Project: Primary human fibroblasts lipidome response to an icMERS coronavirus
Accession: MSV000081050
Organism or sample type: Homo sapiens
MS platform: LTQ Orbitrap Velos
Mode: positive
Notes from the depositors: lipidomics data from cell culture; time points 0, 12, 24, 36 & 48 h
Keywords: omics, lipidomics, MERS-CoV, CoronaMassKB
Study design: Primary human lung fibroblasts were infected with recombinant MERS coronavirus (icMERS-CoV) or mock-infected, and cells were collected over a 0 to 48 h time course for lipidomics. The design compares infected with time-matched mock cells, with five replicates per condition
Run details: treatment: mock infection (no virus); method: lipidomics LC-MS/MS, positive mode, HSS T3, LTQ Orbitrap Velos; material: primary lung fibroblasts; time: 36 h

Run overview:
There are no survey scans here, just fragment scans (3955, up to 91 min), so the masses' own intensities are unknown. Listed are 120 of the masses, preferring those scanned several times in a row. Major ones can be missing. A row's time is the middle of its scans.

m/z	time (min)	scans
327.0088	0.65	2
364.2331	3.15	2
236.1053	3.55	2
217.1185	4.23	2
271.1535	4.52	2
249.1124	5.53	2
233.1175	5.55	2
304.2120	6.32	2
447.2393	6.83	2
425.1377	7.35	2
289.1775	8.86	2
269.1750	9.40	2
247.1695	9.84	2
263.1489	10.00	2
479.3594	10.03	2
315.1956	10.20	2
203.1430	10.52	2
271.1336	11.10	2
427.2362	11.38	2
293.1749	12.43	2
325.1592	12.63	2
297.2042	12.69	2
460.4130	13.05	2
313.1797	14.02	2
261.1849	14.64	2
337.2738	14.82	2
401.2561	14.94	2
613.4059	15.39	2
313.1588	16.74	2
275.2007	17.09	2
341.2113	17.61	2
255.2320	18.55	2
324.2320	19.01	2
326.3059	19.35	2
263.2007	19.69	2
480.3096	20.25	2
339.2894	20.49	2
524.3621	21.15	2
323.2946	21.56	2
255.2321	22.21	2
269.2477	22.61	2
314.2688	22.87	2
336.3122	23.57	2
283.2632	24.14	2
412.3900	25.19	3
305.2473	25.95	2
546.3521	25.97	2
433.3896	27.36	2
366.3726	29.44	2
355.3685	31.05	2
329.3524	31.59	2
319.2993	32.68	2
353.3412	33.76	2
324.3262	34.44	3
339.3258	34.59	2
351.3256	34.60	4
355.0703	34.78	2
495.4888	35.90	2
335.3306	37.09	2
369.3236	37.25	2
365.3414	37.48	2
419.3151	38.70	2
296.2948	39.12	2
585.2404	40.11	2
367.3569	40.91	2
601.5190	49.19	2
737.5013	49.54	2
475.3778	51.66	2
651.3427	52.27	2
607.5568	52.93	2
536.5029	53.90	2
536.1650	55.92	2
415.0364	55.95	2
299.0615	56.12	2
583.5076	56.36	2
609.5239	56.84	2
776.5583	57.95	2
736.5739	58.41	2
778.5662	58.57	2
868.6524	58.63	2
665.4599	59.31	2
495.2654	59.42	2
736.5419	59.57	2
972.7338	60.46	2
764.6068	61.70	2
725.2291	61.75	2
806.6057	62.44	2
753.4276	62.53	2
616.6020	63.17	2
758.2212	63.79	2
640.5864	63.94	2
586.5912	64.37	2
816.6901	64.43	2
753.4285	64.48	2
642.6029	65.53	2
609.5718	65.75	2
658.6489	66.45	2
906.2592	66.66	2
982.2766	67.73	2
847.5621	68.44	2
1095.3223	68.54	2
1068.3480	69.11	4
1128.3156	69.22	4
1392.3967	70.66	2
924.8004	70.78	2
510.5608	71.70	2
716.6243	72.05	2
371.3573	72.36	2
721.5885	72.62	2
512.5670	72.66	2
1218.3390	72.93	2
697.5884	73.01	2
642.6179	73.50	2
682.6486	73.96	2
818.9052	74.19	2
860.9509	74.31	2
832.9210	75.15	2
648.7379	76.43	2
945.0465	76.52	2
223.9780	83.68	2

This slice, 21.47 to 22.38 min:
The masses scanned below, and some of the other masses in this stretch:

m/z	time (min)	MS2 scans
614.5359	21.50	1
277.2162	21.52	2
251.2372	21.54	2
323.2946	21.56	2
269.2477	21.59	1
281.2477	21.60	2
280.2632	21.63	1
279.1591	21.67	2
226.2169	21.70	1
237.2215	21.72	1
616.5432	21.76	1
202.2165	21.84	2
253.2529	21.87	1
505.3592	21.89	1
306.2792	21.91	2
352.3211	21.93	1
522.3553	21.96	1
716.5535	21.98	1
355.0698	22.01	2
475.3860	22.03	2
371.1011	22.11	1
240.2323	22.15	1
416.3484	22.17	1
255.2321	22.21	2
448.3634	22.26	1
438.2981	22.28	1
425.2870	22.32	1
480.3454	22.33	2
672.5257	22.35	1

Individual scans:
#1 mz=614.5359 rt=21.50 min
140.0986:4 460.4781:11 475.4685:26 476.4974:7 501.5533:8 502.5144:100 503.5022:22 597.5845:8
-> Likely inorganic or metal-containing ion.

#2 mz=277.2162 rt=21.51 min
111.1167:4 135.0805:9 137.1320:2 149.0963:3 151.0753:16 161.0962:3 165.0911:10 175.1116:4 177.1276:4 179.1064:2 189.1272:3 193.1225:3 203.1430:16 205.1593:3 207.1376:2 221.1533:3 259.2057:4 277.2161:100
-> Composition C18H29O2+; not identified further.
Annotated peaks: 277.2161: precursor; 259.2057: C18H27O+ (loss of H2O); 221.1533: C14H21O2+ (loss of C4H8); 207.1376: C13H19O2+ (loss of C5H10); 205.1593: C14H21O+ (loss of C4H8O); 203.1430: C14H19O+ (loss of C4H10O); 193.1225: C12H17O2+ (loss of C6H12); 189.1272: C13H17O+ (loss of C5H12O); 179.1064: C11H15O2+ (loss of C7H14); 177.1276: C12H17O+; 175.1116: C12H15O+; 165.0911: C10H13O2+; 161.0962: C11H13O+; 151.0753: C9H11O2+; 149.0963: C10H13O+; 137.1320: C10H17+; 135.0805: C9H11O+; 111.1167: C8H15+

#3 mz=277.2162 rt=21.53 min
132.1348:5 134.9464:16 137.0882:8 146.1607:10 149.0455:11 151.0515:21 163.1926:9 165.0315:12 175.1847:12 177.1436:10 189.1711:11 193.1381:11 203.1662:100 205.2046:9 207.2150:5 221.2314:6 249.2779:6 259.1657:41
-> Composition C18H29O2+; not identified further. A better scan would help confirm this. Much of the strong signal is not assigned to this ion.

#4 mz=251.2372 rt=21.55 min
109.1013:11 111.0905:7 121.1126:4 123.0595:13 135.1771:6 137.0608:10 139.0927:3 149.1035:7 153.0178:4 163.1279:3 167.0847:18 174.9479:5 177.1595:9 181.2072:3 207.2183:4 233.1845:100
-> Composition C17H31O+; not identified further. A better scan would help confirm this. Much of the strong signal is not assigned to this ion.

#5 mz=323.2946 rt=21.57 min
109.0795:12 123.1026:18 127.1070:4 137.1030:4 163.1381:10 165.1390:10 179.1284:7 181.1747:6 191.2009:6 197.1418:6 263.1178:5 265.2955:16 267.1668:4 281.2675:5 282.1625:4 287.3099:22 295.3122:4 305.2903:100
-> Composition C21H39O2+; not identified further. A better scan would help confirm this. Much of the strong signal is not assigned to this ion.

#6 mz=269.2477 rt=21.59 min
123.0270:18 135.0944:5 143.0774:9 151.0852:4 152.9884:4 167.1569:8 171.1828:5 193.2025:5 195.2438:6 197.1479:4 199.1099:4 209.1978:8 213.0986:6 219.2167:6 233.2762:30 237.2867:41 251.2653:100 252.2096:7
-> Composition C17H33O2+; not identified further. A better scan would help confirm this. Much of the strong signal is not assigned to this ion.

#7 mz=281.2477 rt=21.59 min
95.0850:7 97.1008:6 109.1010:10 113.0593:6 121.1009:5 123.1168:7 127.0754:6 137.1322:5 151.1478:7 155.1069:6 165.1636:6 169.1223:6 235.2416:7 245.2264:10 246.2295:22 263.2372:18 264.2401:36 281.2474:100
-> Composition C18H33O2+; not identified further.
Annotated peaks: 281.2474: precursor; 263.2372: C18H31O+ (loss of H2O); 245.2264: C18H29+ (loss of 2 H2O); 235.2416: C17H31+ (loss of CH2O2); 169.1223: C10H17O2+; 165.1636: C12H21+; 155.1069: C9H15O2+; 151.1478: C11H19+; 137.1322: C10H17+; 127.0754: C7H11O2+; 123.1168: C9H15+; 121.1009: C9H13+; 113.0593: C6H9O2+; 109.1010: C8H13+; 97.1008: C7H13+; 95.0850: C7H11+

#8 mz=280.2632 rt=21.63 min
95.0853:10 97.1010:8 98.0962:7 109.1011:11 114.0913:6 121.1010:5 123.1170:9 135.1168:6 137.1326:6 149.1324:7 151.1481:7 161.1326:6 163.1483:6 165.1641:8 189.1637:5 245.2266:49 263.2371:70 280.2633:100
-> Probably FA 18:2 amide, C18H33NO, as [M+H]+.
Annotated peaks: 280.2633: precursor; 263.2371: C18H31O+ (loss of NH3); 245.2266: C18H29+ (loss of H2O + NH3); 165.1641: C12H21+; 163.1483: C12H19+; 151.1481: C11H19+; 149.1324: C11H17+; 137.1326: C10H17+; 135.1168: C10H15+; 123.1170: C9H15+; 121.1010: C9H13+; 114.0913: C6H12NO+; 109.1011: C8H13+; 98.0962: C6H12N+; 97.1010: C7H13+; 95.0853: C7H11+

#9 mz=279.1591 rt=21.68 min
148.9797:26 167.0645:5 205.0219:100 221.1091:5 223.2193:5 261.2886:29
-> Composition C16H23O4+; not identified further. A better scan would help confirm this. Much of the strong signal is not assigned to this ion.

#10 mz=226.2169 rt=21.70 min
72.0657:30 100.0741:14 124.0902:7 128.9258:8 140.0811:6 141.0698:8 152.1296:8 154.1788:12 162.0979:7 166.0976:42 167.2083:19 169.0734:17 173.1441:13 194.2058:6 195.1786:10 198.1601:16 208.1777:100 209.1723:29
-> No confident match or formula.

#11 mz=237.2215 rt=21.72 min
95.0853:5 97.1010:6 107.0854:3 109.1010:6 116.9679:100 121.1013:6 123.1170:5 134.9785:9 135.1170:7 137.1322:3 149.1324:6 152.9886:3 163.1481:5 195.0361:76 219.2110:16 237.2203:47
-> Composition C16H29O+; not identified further. Much of the strong signal is not assigned to this ion.

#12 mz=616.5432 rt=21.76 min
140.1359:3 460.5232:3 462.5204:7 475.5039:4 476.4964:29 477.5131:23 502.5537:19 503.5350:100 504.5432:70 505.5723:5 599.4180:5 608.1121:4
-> Likely inorganic or metal-containing ion.

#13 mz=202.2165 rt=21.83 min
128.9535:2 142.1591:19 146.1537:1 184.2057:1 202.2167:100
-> Likely formula C12H27NO ([M+H]+, ion C12H28NO+).
Annotated peaks: 202.2167: precursor; 184.2057: C12H26N+ (loss of H2O); 146.1537: C8H20NO+ (loss of C4H8); 142.1591: C9H20N+ (loss of C3H8O)

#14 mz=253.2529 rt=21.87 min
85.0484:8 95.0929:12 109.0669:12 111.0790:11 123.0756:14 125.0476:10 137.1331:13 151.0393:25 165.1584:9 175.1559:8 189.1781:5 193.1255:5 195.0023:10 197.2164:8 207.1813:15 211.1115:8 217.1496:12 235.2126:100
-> Tentative composition C17H33O+. A better scan would help confirm this. Much of the strong signal is not assigned to this ion.

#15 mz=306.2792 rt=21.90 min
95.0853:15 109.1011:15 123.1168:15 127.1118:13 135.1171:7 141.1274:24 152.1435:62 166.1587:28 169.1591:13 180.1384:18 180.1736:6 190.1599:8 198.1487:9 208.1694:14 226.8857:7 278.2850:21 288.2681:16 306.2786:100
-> Composition C20H36NO+; not identified further.
Annotated peaks: 306.2786: precursor; 288.2681: C20H34N+ (loss of H2O); 278.2850: C19H36N+ (loss of CO); 208.1694: C13H22NO+ (loss of C7H14); 190.1599: C13H20N+; 180.1384: C11H18NO+; 169.1591: C11H21O+; 166.1587: C11H20N+; 152.1435: C10H18N+; 141.1274: C9H17O+; 135.1171: C10H15+; 127.1118: C8H15O+; 123.1168: C9H15+; 109.1011: C8H13+; 95.0853: C7H11+

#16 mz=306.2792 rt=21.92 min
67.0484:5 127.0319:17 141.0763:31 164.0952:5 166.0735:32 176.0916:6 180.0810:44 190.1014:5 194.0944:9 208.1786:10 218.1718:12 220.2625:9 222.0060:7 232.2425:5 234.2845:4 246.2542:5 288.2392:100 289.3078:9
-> Tentative composition C20H36NO+. Much of the strong signal is not assigned to this ion.

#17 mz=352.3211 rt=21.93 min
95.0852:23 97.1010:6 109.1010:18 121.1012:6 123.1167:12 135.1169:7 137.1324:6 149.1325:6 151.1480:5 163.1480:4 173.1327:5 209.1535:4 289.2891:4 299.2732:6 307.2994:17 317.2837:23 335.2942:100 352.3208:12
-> Composition C22H42NO2+; not identified further.
Annotated peaks: 352.3208: precursor; 335.2942: C22H39O2+ (loss of NH3); 317.2837: C22H37O+ (loss of H2O + NH3); 307.2994: C21H39O+ (loss of CH3NO); 299.2732: C22H35+ (loss of 2 H2O + NH3); 289.2891: C21H37+ (loss of CH5NO2); 209.1535: C13H21O2+; 173.1327: C13H17+; 163.1480: C12H19+; 151.1480: C11H19+; 149.1325: C11H17+; 137.1324: C10H17+; 135.1169: C10H15+; 123.1167: C9H15+; 121.1012: C9H13+; 109.1010: C8H13+; 97.1010: C7H13+; 95.0852: C7H11+

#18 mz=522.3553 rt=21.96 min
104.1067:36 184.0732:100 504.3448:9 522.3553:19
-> Lipid: LPC 18:1 (C26H52NO7P, [M+H]+).
Annotated peaks: 522.3553: precursor; 504.3448: C26H51NO6P+ (loss of H2O); 184.0732: C5H15NO4P+; 104.1067: C5H14NO+

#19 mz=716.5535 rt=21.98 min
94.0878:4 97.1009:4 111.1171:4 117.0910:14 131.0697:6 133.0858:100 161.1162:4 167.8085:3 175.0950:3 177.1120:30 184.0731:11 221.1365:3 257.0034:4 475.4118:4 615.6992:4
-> Tentatively CCCCCCCCCCCCCCOCCOCCOCCOCCOCCOCCOCCOCCOCCOCCOCCO or a related isomer (C36H74O12, [M+NH4]+). Class: Organooxygen compounds.
Annotated peaks: 177.1120: C8H17O4+; 161.1162: C8H17O3+; 133.0858: C6H13O3+; 131.0697: C6H11O3+; 117.0910: C6H13O2+; 111.1171: C8H15+; 97.1009: C7H13+

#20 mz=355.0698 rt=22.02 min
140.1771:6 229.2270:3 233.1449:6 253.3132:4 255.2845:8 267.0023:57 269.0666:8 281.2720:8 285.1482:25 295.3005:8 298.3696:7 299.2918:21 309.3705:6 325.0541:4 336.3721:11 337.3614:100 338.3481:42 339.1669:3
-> Likely siloxane background ion. A better scan would help confirm this.

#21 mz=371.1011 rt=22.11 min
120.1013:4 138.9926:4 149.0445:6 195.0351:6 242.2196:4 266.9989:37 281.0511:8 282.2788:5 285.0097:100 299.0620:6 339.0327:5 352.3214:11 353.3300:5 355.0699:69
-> Likely siloxane background ion.

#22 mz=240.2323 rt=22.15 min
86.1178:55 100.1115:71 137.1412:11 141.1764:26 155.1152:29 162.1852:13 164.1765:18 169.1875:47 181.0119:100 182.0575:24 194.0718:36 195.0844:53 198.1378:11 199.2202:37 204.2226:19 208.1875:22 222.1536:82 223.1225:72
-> Tentative composition C15H30NO+. Much of the strong signal is not assigned to this ion.

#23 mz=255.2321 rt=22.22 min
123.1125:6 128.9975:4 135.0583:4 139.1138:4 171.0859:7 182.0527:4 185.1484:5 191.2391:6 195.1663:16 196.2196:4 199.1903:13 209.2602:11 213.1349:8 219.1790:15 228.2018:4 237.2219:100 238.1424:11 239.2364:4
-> Likely formula C16H30O2 ([M+H]+, ion C16H31O2+).
Annotated peaks: 237.2219: C16H29O+ (loss of H2O)

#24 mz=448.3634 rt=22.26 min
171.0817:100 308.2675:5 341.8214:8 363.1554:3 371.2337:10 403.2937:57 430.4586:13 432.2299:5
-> Tentative composition C24H50NO6+. A better scan would help confirm this.

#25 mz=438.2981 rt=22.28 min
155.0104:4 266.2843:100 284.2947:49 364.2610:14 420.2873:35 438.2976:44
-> LPE O-16:1, C21H44NO6P, [M+H]+ (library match). Double-bond position and branching are not determined.
Annotated peaks: 438.2976: precursor; 420.2873: C21H43NO5P+ (loss of H2O); 364.2610: C18H39NO4P+ (loss of C3H6O2); 284.2947: C18H38NO+; 266.2843: C18H36N+; 155.0104: C3H8O5P+

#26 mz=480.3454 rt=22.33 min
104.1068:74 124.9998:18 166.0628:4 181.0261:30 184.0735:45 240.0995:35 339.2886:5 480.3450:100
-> Likely formula C24H50NO6P ([M+H]+, ion C24H51NO6P+). Class: Glycerophospholipids.
Annotated peaks: 480.3450: precursor; 339.2886: C21H39O3+; 240.0995: C8H19NO5P+; 184.0735: C5H15NO4P+; 181.0261: C5H10O5P+; 166.0628: C5H13NO3P+; 124.9998: C2H6O4P+; 104.1068: C5H14NO+

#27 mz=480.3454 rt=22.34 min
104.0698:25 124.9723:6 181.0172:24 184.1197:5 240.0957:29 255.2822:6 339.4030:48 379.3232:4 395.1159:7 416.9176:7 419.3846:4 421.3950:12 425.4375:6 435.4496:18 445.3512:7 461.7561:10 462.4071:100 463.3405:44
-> Composition C24H51NO6P+; not identified further. A better scan would help confirm this.

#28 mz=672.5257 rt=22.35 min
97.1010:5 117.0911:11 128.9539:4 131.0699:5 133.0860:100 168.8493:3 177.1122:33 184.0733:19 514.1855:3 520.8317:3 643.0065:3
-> Tentatively CCCCCCCCCCCCCCOCCOCCOCCOCCOCCOCCOCCOCCOCCOCCO or a related isomer (C34H70O11, [M+NH4]+). Class: Organooxygen compounds.
Annotated peaks: 177.1122: C8H17O4+; 133.0860: C6H13O3+; 131.0699: C6H11O3+; 117.0911: C6H13O2+; 97.1010: C7H13+
Ranked candidates for C34H70O11 [M+NH4]+: CCCCCCCCCCCCCCOCCOCCOCCOCCOCCOCCOCCOCCOCCOCCO (0.33); none of these (0.67)

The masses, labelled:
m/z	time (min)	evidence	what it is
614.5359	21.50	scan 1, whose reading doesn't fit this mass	no label
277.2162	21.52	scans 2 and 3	C18H29O2+
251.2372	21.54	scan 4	probably C17H31O+ (the spectrum may be mixed)
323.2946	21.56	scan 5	probably C21H39O2+ (the spectrum may be mixed)
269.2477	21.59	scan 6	probably C17H33O2+ (the spectrum may be mixed)
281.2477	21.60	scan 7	C18H33O2+
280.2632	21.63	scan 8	likely FA 18:2 amide, C18H33NO [M+H]+
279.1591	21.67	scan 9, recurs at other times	probably C16H23O4+ (the spectrum may be mixed) (perhaps background, or a peak's tail)
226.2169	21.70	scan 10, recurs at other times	no label (perhaps background, or a peak's tail)
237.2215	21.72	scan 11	probably C16H29O+ (the spectrum may be mixed)
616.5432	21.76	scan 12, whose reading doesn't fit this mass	no label
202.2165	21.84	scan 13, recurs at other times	probably C12H27NO [M+H]+ (perhaps background, or a peak's tail)
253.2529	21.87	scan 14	tentatively C17H33O+ (the spectrum may be mixed)
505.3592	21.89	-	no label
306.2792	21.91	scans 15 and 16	C20H36NO+
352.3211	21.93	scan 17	C22H42NO2+
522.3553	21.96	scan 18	LPC 18:1, C26H52NO7P [M+H]+
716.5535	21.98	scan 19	tentatively CCCCCCCCCCCCCCOCCOCCOCCOCCOCCOCCOCCOCCOCCOCCOCCO or an isomer, C36H74O12 [M+NH4]+, usually a lab contaminant
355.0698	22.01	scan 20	probably a siloxane background ion
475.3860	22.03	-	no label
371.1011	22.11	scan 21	probably a siloxane background ion
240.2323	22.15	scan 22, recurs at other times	tentatively C15H30NO+ (the spectrum may be mixed) (perhaps background, or a peak's tail)
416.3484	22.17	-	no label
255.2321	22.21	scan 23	probably C16H30O2 [M+H]+
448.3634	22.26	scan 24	tentatively C24H50NO6+
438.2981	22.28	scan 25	putatively LPE O-16:1, C21H44NO6P [M+H]+
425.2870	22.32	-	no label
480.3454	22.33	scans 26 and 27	probably C24H50NO6P [M+H]+
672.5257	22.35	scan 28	tentatively CCCCCCCCCCCCCCOCCOCCOCCOCCOCCOCCOCCOCCOCCOCCO or an isomer, C34H70O11 [M+NH4]+, usually a lab contaminant